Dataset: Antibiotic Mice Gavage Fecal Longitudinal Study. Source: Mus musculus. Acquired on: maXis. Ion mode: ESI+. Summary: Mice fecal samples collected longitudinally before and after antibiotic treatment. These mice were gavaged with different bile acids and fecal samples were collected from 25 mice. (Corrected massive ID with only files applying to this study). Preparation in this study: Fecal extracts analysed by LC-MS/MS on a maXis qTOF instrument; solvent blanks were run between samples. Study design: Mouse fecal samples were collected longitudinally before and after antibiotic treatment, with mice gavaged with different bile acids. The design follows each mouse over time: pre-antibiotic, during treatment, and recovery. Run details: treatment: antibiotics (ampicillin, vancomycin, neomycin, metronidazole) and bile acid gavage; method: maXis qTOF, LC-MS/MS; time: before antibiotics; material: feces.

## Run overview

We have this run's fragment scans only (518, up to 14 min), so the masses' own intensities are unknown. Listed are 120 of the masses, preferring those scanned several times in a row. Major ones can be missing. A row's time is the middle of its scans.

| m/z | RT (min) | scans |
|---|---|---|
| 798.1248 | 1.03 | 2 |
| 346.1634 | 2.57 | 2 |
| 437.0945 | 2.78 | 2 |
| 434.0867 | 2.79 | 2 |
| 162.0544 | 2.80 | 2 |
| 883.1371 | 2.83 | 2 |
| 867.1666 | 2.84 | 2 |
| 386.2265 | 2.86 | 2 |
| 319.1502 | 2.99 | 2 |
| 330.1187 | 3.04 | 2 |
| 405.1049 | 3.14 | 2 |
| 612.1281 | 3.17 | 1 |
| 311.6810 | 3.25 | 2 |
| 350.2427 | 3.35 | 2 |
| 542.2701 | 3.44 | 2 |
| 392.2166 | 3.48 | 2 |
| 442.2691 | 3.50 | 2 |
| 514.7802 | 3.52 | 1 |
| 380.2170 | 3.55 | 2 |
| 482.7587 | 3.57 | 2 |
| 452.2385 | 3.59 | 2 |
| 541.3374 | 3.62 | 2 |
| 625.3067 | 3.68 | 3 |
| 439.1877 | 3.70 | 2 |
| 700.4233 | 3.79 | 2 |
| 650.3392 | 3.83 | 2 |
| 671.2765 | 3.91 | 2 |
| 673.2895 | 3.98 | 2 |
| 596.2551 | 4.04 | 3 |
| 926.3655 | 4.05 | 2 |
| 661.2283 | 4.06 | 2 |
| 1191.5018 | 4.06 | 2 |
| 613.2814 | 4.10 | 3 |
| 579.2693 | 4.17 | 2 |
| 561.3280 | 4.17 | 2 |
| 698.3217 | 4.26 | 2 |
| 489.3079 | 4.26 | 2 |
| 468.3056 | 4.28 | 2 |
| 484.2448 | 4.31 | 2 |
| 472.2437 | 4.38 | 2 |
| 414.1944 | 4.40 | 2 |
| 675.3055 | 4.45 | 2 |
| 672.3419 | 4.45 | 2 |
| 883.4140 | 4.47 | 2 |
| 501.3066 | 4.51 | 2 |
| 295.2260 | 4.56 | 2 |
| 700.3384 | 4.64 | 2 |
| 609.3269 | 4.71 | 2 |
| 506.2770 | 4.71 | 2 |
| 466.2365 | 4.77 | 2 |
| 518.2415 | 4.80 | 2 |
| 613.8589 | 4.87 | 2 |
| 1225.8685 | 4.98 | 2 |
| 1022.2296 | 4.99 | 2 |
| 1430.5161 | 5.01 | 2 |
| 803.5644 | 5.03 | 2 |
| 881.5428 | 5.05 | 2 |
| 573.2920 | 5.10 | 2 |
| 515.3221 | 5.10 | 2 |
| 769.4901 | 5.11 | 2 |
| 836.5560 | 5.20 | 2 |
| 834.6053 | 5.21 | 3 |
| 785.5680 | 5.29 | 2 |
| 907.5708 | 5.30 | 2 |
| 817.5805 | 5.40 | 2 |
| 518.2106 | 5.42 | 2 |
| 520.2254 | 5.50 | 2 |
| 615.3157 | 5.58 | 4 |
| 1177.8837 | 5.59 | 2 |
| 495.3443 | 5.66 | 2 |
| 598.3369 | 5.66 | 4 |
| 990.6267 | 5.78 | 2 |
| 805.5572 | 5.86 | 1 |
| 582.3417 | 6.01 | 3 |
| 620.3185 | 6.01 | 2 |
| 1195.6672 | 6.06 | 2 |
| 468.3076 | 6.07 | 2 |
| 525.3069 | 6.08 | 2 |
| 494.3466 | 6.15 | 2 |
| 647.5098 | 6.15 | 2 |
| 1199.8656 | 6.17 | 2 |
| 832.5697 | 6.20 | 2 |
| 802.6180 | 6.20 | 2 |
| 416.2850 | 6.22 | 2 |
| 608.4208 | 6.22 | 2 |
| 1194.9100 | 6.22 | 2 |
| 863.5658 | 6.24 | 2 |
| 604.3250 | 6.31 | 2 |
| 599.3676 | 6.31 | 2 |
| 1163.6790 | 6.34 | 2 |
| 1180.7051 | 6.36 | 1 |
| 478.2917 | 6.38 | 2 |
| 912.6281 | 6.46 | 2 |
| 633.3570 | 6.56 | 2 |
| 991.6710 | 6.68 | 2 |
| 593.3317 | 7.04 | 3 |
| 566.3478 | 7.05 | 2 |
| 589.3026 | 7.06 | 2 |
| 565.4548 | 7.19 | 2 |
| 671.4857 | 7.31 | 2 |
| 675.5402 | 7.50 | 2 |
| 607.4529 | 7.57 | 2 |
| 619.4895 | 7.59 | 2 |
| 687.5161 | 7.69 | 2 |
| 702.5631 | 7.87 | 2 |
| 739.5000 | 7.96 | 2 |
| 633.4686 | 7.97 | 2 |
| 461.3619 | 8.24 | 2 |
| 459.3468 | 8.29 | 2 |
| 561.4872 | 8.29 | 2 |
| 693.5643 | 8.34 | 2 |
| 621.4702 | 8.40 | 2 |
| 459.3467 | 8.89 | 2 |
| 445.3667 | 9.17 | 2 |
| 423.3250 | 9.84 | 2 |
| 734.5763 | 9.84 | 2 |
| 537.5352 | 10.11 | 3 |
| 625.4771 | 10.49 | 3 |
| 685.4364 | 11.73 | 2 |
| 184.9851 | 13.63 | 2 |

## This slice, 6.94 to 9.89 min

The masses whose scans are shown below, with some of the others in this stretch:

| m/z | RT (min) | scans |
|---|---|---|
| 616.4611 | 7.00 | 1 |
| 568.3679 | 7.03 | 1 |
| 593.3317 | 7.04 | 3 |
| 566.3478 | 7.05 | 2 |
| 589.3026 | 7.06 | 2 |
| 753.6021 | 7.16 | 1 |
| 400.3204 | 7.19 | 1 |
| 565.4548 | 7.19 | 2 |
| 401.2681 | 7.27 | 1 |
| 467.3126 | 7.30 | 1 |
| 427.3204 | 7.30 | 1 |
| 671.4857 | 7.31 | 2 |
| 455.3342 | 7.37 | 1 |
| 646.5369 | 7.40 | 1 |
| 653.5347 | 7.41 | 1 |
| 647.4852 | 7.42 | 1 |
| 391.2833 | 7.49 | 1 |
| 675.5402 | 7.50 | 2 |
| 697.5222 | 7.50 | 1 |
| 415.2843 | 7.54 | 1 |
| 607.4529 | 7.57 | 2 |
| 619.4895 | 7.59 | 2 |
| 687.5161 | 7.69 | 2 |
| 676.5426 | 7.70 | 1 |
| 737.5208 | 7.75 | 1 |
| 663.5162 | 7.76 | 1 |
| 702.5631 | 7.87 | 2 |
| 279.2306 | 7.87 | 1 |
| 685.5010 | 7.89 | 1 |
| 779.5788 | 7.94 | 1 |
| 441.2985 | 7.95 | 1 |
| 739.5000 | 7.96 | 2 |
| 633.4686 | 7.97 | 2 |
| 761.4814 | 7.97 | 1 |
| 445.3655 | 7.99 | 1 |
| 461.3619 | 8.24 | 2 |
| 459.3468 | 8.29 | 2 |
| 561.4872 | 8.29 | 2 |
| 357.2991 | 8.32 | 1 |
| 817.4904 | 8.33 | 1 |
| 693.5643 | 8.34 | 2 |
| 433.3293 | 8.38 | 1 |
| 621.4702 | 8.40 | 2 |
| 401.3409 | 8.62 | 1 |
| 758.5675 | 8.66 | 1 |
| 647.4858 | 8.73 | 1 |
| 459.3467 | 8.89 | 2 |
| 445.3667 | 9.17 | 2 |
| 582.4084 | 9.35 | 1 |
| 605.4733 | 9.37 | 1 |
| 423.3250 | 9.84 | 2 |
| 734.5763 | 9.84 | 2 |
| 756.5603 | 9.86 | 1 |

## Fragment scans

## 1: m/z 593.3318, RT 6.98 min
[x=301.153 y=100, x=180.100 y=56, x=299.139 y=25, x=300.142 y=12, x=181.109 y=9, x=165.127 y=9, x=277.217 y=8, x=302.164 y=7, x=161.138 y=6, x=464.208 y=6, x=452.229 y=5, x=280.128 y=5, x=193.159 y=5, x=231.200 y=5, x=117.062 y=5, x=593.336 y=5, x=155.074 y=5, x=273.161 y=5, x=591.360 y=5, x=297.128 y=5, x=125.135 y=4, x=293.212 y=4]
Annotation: Ion C33H45N4O6+, likely [M+H]+ of C33H44N4O6; structure open. Likely class: Tetrapyrroles and derivatives.
Peak formulas, by exact mass:
  165.127: C11H17O+
  181.109: C8H13N4O+
  193.159: C13H21O+
  277.217: C18H29O2+
  280.128: C13H18N3O4+
  293.212: C18H29O3+
  297.128: C22H17O+
  299.139: C17H19N2O3+
  301.153: C17H21N2O3+
  302.164: C20H20N3+
  464.208: C27H30NO6+ (C6H15N3 lost)
  593.336: C33H45N4O6+ precursor

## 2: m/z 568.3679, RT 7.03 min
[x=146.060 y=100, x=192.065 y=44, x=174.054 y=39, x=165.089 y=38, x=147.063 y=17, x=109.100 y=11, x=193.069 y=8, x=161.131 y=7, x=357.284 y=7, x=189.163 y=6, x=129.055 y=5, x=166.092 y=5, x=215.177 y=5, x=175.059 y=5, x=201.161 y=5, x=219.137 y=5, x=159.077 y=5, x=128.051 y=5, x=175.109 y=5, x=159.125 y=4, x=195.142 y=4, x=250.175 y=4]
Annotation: Best ion formula, uncertain: C31H54NO6S+. This scan alone may not settle the call.
Peak formulas, by exact mass:
  109.100: C8H13+
  129.055: C6H9O3+
  146.060: C9H8NO+
  174.054: C10H8NO2+
  189.163: C14H21+
  192.065: C10H10NO3+
  219.137: C14H19O2+

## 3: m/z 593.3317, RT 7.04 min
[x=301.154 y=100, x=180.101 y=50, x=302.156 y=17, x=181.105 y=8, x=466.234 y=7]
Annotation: Ion C33H45N4O6+, likely [M+H]+ of C33H44N4O6; structure open. Likely class: Tetrapyrroles and derivatives.
Structure candidates for C33H44N4O6 [M+H]+, most likely first:
  Urobilinogen, CCC1=C(C)C(Cc2[nH]c(Cc3[nH]c(CC4NC(=O)C(C)=C4CC)c(C)c3CCC(=O)O)c(CCC(=O)O)c2C)NC1=O, p=45%
  something else, p=55%
Peak formulas, by exact mass:
  180.101: C10H14NO2+
  301.154: C17H21N2O3+
  466.234: C26H32N3O5+ (C7H13NO lost)

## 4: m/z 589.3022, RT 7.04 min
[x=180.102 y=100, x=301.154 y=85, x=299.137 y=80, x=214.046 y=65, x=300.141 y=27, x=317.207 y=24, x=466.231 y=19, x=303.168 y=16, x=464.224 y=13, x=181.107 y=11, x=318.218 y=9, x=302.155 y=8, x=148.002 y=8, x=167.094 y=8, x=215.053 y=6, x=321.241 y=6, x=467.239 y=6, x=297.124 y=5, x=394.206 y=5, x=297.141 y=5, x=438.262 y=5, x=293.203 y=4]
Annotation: Ion C33H41N4O6+, likely [M+H]+ of C33H40N4O6; structure open. Likely class: Tetrapyrroles and derivatives.
Peak formulas, by exact mass:
  180.102: C10H14NO2+
  214.046: C7H8N3O5+
  297.124: C17H17N2O3+
  299.137: C17H19N2O3+
  301.154: C17H21N2O3+
  317.207: C15H29N2O5+
  318.218: C18H28N3O2+
  321.241: C20H33O3+
  438.262: C27H36NO4+ (C6H5N3O2 lost)
  464.224: C31H30NO3+
  466.231: C26H32N3O5+ (C7H9NO lost)

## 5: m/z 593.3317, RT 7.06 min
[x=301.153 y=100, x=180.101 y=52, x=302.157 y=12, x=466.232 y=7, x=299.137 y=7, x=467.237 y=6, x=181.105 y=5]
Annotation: Ion C33H45N4O6+, likely [M+H]+ of C33H44N4O6; structure open. Likely class: Tetrapyrroles and derivatives.
Structure candidates for C33H44N4O6 [M+H]+, most likely first:
  Urobilinogen, CCC1=C(C)C(Cc2[nH]c(Cc3[nH]c(CC4NC(=O)C(C)=C4CC)c(C)c3CCC(=O)O)c(CCC(=O)O)c2C)NC1=O, p=45%
  something else, p=55%
Peak formulas, by exact mass:
  180.101: C10H14NO2+
  299.137: C17H19N2O3+
  301.153: C17H21N2O3+
  466.232: C26H32N3O5+ (C7H13NO lost)

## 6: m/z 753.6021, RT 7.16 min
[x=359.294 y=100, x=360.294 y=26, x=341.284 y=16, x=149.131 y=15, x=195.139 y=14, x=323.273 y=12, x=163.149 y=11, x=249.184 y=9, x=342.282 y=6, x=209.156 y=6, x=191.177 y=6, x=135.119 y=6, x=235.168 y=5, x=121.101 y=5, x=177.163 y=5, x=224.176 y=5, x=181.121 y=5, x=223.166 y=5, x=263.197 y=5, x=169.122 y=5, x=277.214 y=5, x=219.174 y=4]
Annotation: Composition C48H81O6+; not identified further. Likely class: Steroids and steroid derivatives.
Peak formulas, by exact mass:
  121.101: C9H13+
  163.149: C12H19+
  169.122: C10H17O2+
  177.163: C13H21+
  181.121: C11H17O2+
  219.174: C15H23O+
  235.168: C15H23O2+
  249.184: C16H25O2+
  277.214: C18H29O2+
  323.273: C24H35+
  341.284: C24H37O+
  359.294: C24H39O2+

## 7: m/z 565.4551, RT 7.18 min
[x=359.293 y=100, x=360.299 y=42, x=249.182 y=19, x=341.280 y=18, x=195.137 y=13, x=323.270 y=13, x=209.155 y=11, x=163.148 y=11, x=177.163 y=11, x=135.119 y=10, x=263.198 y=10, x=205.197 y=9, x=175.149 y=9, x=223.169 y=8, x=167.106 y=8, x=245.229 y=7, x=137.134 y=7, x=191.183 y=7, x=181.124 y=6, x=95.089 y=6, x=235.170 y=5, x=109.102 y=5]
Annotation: Formula candidates: C33H61N2O5+ 0.23. By mass alone: 163.148 C12H19+, 109.102 C8H13+.

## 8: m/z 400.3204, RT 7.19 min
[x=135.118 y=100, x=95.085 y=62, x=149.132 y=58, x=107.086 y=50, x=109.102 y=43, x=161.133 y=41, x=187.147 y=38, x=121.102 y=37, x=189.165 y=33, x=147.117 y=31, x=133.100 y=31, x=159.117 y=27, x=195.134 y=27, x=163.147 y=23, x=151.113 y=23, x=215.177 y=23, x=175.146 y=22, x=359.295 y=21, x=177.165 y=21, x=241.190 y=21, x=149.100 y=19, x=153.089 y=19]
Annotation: Composition C26H42NO2+; not identified further. Another ion of the same compound would help confirm this.
Peak formulas, by exact mass:
  95.085: C7H11+
  107.086: C8H11+
  109.102: C8H13+
  121.102: C9H13+
  133.100: C10H13+
  135.118: C10H15+
  147.117: C11H15+
  149.132: C11H17+
  159.117: C12H15+
  161.133: C12H17+
  187.147: C14H19+
  359.295: C24H39O2+ (C2H3N lost)

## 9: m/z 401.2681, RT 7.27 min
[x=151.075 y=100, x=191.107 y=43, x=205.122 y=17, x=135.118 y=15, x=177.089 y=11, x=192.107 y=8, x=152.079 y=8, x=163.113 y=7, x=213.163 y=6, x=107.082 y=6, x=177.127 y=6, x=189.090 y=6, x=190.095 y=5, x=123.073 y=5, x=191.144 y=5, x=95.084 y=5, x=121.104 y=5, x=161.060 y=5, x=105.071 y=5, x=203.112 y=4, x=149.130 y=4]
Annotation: [M+H]+ of C25H36O4; a weak lead is 11'-carboxy-gamma-tocotrienol, CC(=CCCC1(C)CCc2cc(O)c(C)c(C)c2O1)CCC=C(C)CCC(=O)O or something close to it. Likely class: Prenol lipids.
Structure candidates for C25H36O4 [M+H]+, most likely first:
  11'-carboxy-gamma-tocotrienol, CC(=CCCC1(C)CCc2cc(O)c(C)c(C)c2O1)CCC=C(C)CCC(=O)O, p=50%
  something else, p=50%
Peak formulas, by exact mass:
  95.084: C7H11+
  151.075: C9H11O2+
  161.060: C10H9O2+
  177.127: C12H17O+
  189.090: C12H13O2+
  191.107: C12H15O2+
  191.144: C13H19O+
  205.122: C13H17O2+ (C12H20O2 lost)
  213.163: C16H21+ (C9H16O4 lost)

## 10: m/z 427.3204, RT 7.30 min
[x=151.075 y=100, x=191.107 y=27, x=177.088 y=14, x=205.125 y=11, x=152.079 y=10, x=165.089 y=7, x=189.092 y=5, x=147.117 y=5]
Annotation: Best ion formula, uncertain: C28H43O3+.
Structure candidates for C28H42O3 [M+H]+, most likely first:
  13'-Hydroxy-gamma-tocotrienol, CC(=CCCC(C)=CCCC(C)=CCCC1(C)CCc2cc(O)c(C)c(C)c2O1)CO, p=15%
  something else, p=85%
Peak formulas, by exact mass:
  147.117: C11H15+
  151.075: C9H11O2+
  191.107: C12H15O2+

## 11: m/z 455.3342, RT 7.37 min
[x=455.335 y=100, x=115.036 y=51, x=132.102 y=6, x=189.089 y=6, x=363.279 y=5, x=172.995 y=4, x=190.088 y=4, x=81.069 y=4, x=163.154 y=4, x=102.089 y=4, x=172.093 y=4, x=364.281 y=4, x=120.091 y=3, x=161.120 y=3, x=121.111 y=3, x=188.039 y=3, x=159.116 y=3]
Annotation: Best ion formula, uncertain: C24H48NaO6+.
Peak formulas, by exact mass:
  81.069: C6H9+
  115.036: C3H8NaO3+
  159.116: C12H15+
  455.335: C24H48NaO6+ precursor

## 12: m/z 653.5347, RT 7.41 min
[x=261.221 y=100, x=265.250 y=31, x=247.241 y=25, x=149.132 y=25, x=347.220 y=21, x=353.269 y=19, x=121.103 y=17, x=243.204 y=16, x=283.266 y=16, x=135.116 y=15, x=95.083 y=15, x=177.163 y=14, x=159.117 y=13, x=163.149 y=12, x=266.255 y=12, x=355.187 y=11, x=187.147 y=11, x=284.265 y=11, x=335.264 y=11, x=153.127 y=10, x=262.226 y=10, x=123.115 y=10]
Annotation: Best ion formula, uncertain: C39H73O7+.
Peak formulas, by exact mass:
  135.116: C10H15+
  149.132: C11H17+
  153.127: C10H17O+
  159.117: C12H15+
  163.149: C12H19+
  177.163: C13H21+
  247.241: C18H31+
  261.221: C18H29O+
  265.250: C18H33O+
  347.220: C21H31O4+
  353.269: C21H37O4+

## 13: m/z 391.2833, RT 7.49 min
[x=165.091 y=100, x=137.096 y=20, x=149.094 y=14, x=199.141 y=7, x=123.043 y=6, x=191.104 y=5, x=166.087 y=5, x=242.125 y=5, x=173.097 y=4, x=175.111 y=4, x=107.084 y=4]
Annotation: [M+H]+ of C24H38O4; best candidate, uncertain: 9'-Carboxy-alpha-chromanol, Cc1c(C)c2c(c(C)c1O)CCC(C)(CCCC(C)CCCC(C)C(=O)O)O2.
Structure candidates for C24H38O4 [M+H]+, most likely first:
  9'-Carboxy-alpha-chromanol, Cc1c(C)c2c(c(C)c1O)CCC(C)(CCCC(C)CCCC(C)C(=O)O)O2, p=59%
  something else, p=41%
Peak formulas, by exact mass:
  123.043: C7H7O2+
  137.096: C9H13O+
  165.091: C10H13O2+
  175.111: C12H15O+

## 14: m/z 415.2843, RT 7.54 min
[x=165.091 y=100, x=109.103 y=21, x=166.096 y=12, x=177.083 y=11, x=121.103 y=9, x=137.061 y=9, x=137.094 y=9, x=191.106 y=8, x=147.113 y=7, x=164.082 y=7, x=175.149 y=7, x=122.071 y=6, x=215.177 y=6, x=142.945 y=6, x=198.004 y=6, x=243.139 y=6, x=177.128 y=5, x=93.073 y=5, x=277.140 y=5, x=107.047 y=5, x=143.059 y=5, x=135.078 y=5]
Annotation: Ion C26H39O4+, likely [M+H]+ of C26H38O4; structure open.
Structure candidates for C26H38O4 [M+H]+, most likely first:
  11'-Carboxy-alpha-tocotrienol, CC(=CCCC1(C)CCc2c(C)c(O)c(C)c(C)c2O1)CCC=C(C)CCC(=O)O, p=15%
  something else, p=85%
Peak formulas, by exact mass:
  165.091: C10H13O2+
  175.149: C13H19+
  177.128: C12H17O+
  191.106: C12H15O2+

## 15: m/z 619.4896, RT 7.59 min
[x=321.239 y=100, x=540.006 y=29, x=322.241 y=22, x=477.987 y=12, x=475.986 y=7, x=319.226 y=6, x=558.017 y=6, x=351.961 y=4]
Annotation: Composition C36H68NaO6+; not identified further.
Peak formulas, by exact mass:
  321.239: C18H34NaO3+

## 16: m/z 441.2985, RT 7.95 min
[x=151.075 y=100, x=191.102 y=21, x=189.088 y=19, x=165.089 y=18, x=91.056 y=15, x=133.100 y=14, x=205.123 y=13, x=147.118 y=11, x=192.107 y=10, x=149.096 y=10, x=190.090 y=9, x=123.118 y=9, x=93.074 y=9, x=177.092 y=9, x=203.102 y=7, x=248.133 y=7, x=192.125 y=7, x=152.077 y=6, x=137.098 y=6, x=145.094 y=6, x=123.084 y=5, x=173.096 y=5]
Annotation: Composition C28H41O4+; not identified further.
Peak formulas, by exact mass:
  133.100: C10H13+
  149.096: C10H13O+
  151.075: C9H11O2+
  173.096: C12H13O+
  205.123: C13H17O2+

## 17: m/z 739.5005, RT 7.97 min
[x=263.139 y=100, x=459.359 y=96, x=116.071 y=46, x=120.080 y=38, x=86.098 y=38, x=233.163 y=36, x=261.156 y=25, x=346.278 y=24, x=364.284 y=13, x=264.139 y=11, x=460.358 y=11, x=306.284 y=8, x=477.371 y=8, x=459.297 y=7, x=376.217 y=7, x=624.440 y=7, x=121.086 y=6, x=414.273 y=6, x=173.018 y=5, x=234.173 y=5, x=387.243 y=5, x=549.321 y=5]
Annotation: Ion C42H67N4O7+, likely [M+H]+ of C42H66N4O7; structure open. Likely class: Carboxylic acids and derivatives.
Peak formulas, by exact mass:
  116.071: C5H10NO2+
  120.080: C8H10N+
  233.163: C14H21N2O+
  261.156: C10H21N4O4+
  263.139: C14H19N2O3+
  364.284: C22H38NO3+
  387.243: C26H31N2O+
  414.273: C24H36N3O3+
  460.358: C32H46NO+
  477.371: C33H49O2+
  549.321: C34H45O6+ (C8H22N4O lost)

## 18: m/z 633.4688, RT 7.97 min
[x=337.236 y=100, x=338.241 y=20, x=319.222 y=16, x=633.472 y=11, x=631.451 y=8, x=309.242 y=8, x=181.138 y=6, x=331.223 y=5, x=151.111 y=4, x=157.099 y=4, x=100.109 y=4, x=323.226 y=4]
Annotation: Composition C36H66NaO7+; not identified further.
Peak formulas, by exact mass:
  151.111: C10H15O+
  319.222: C18H32NaO3+
  331.223: C19H32NaO3+
  633.472: C36H66NaO7+ precursor

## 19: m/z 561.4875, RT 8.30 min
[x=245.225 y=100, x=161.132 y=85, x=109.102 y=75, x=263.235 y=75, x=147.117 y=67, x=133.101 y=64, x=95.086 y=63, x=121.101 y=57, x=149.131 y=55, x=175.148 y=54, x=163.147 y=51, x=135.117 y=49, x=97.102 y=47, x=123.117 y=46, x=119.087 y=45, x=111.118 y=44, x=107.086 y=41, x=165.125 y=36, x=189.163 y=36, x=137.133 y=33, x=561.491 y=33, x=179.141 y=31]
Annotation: Composition C36H65O4+; not identified further.
Peak formulas, by exact mass:
  95.086: C7H11+
  107.086: C8H11+
  111.118: C8H15+
  121.101: C9H13+
  123.117: C9H15+
  133.101: C10H13+
  135.117: C10H15+
  137.133: C10H17+
  147.117: C11H15+
  161.132: C12H17+
  163.147: C12H19+
  175.148: C13H19+
  189.163: C14H21+
  245.225: C18H29+
  561.491: C36H65O4+ precursor

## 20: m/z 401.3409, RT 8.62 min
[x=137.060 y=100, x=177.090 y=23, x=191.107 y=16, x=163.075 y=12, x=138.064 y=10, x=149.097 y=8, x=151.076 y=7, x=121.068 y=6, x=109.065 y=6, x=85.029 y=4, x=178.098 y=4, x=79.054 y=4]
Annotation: Composition C27H45O2+; not identified further.
Peak formulas, by exact mass:
  79.054: C6H7+
  85.029: C4H5O2+
  109.065: C7H9O+
  137.060: C8H9O2+
  151.076: C9H11O2+
  163.075: C10H11O2+
  177.090: C11H13O2+
  191.107: C12H15O2+

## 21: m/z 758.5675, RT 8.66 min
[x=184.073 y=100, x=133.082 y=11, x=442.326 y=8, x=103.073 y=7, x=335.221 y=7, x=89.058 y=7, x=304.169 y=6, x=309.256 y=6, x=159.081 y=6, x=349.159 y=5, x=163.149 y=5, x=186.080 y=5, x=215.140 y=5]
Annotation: [M+H]+ of PC 34:2, C42H80NO8P (rule-based lipid annotation). Only the total of carbons and double bonds is known.
Peak formulas, by exact mass:
  159.081: C11H11O+
  184.073: C5H15NO4P+
  304.169: C21H22NO+
  335.221: C20H31O4+
  442.326: C21H49NO6P+

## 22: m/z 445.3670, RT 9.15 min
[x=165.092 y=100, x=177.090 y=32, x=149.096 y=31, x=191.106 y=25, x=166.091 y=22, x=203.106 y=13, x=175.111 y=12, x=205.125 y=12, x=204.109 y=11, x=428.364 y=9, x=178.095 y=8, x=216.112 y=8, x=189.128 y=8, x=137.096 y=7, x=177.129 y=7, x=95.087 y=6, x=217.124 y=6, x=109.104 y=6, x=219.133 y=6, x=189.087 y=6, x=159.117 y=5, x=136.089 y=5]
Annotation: Composition C29H49O3+; not identified further.
Peak formulas, by exact mass:
  137.096: C9H13O+
  149.096: C10H13O+
  159.117: C12H15+
  165.092: C10H13O2+
  175.111: C12H15O+
  177.090: C11H13O2+
  189.128: C13H17O+
  191.106: C12H15O2+
  203.106: C13H15O2+

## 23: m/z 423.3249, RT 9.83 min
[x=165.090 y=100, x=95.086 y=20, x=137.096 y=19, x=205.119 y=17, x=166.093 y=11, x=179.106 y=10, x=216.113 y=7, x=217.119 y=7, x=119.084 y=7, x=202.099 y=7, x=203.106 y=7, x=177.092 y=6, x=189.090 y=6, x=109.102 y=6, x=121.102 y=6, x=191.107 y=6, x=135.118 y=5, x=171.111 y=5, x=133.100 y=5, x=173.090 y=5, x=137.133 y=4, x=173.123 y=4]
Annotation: Composition C29H43O2+; not identified further. Likely class: Prenol lipids.
Peak formulas, by exact mass:
  95.086: C7H11+
  119.084: C9H11+
  121.102: C9H13+
  137.096: C9H13O+
  165.090: C10H13O2+
  177.092: C11H13O2+
  179.106: C11H15O2+
  189.090: C12H13O2+
  191.107: C12H15O2+
  203.106: C13H15O2+

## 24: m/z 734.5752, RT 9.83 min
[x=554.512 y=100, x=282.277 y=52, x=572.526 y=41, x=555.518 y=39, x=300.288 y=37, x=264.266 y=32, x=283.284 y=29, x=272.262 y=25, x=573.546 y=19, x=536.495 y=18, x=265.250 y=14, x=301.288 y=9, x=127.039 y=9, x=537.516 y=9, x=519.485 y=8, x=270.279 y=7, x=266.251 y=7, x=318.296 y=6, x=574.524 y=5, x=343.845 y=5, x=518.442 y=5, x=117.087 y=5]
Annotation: Ion C40H80NO10+, likely [M+H]+ of C40H79NO10; structure open. Likely class: Fatty Acyls.
Peak formulas, by exact mass:
  127.039: C6H7O3+
  265.250: C18H33O+
  270.279: C17H36NO+
  282.277: C18H36NO+
  300.288: C18H38NO2+
  518.442: C29H60NO6+
  536.495: C38H64O+•
  554.512: C34H68NO4+ (C6H12O6 lost)
  572.526: C34H70NO5+ (C6H10O5 lost)
  573.546: C35H73O5+ (C5H7NO5 lost)

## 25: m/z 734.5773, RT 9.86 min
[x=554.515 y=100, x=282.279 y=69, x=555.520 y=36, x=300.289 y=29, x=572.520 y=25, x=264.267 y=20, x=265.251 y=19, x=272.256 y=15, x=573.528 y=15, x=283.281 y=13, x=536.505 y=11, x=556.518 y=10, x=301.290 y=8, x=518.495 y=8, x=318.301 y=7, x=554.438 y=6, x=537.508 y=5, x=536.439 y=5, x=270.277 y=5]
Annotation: Ion C40H80NO10+, likely [M+H]+ of C40H79NO10; structure open. Likely class: Sphingolipids.
Peak formulas, by exact mass:
  264.267: C18H34N+
  265.251: C18H33O+
  270.277: C17H36NO+
  282.279: C18H36NO+
  300.289: C18H38NO2+
  318.301: C18H40NO3+
  536.505: C34H66NO3+ (C6H14O7 lost)
  554.515: C34H68NO4+ (C6H12O6 lost)

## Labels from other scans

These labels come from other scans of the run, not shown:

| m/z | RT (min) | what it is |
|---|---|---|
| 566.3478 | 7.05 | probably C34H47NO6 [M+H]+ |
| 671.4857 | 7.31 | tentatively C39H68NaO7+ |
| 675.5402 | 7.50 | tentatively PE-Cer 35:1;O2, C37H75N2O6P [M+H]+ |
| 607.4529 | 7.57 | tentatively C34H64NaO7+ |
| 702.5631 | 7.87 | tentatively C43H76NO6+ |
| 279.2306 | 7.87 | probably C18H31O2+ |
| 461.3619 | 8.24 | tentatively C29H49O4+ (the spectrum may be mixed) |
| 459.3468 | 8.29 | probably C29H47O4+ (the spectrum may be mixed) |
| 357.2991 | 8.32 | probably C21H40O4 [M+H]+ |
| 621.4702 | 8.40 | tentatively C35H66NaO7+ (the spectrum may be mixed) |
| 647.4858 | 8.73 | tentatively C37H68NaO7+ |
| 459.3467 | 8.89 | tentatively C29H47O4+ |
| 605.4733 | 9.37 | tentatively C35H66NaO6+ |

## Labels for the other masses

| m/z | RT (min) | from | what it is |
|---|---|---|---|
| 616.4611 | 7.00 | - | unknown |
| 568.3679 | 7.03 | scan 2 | tentatively C31H54NO6S+ |
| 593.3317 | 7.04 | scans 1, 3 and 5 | probably C33H44N4O6 [M+H]+ |
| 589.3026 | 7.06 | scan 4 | probably C33H40N4O6 [M+H]+ |
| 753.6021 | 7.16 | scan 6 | C48H81O6+ |
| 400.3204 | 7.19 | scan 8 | probably C26H42NO2+ |
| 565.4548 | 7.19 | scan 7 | unknown |
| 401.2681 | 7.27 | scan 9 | tentatively 11'-carboxy-gamma-tocotrienol or an isomer, C25H36O4 [M+H]+ |
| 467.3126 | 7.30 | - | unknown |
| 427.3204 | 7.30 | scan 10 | tentatively C28H43O3+ |
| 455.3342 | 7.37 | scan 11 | tentatively C24H48NaO6+ |
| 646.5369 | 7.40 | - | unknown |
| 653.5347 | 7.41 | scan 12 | tentatively C39H73O7+ |
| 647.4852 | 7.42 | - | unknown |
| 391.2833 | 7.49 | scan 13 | tentatively 9'-Carboxy-alpha-chromanol, C24H38O4 [M+H]+ |
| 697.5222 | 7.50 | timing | probably [M+Na]+ of the molecule that gives 675.5402 (tentatively PE-Cer 35:1;O2) |
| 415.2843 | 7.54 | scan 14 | probably C26H38O4 [M+H]+ |
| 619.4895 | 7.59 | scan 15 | C36H68NaO6+ |
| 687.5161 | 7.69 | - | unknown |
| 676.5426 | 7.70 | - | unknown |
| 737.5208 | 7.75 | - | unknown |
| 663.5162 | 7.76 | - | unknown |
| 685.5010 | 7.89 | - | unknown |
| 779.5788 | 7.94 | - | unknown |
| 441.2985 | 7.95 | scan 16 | C28H41O4+ |
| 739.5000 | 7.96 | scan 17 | probably C42H66N4O7 [M+H]+ |
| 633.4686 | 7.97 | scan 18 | C36H66NaO7+ |
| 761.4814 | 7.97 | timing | probably [M+Na]+ of the molecule that gives 739.5000 (C42H66N4O7) |
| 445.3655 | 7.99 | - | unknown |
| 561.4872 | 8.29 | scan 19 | C36H65O4+ |
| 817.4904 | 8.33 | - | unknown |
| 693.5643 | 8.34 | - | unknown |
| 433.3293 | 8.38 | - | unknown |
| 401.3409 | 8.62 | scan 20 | C27H45O2+ |
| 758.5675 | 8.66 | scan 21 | PC 34:2, C42H80NO8P [M+H]+ |
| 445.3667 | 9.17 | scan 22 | C29H49O3+ |
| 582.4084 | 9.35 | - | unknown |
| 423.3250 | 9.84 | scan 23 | C29H43O2+ |
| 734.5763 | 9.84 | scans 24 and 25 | probably C40H79NO10 [M+H]+ |
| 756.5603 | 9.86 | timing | probably [M+Na]+ of the molecule that gives 734.5763 (C40H79NO10) |

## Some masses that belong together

- At 7.50 min, 2 masses probably come from one molecule, tentatively PE-Cer 35:1;O2 (C37H75N2O6P): 675.5402 [M+H]+ and 697.5222 [M+Na]+.
- At 7.96 min, 2 masses probably come from one molecule, C42H66N4O7: 739.5000 [M+H]+ and 761.4814 [M+Na]+.
- At 9.84 min, 2 masses probably come from one molecule, C40H79NO10: 734.5763 [M+H]+ and 756.5603 [M+Na]+.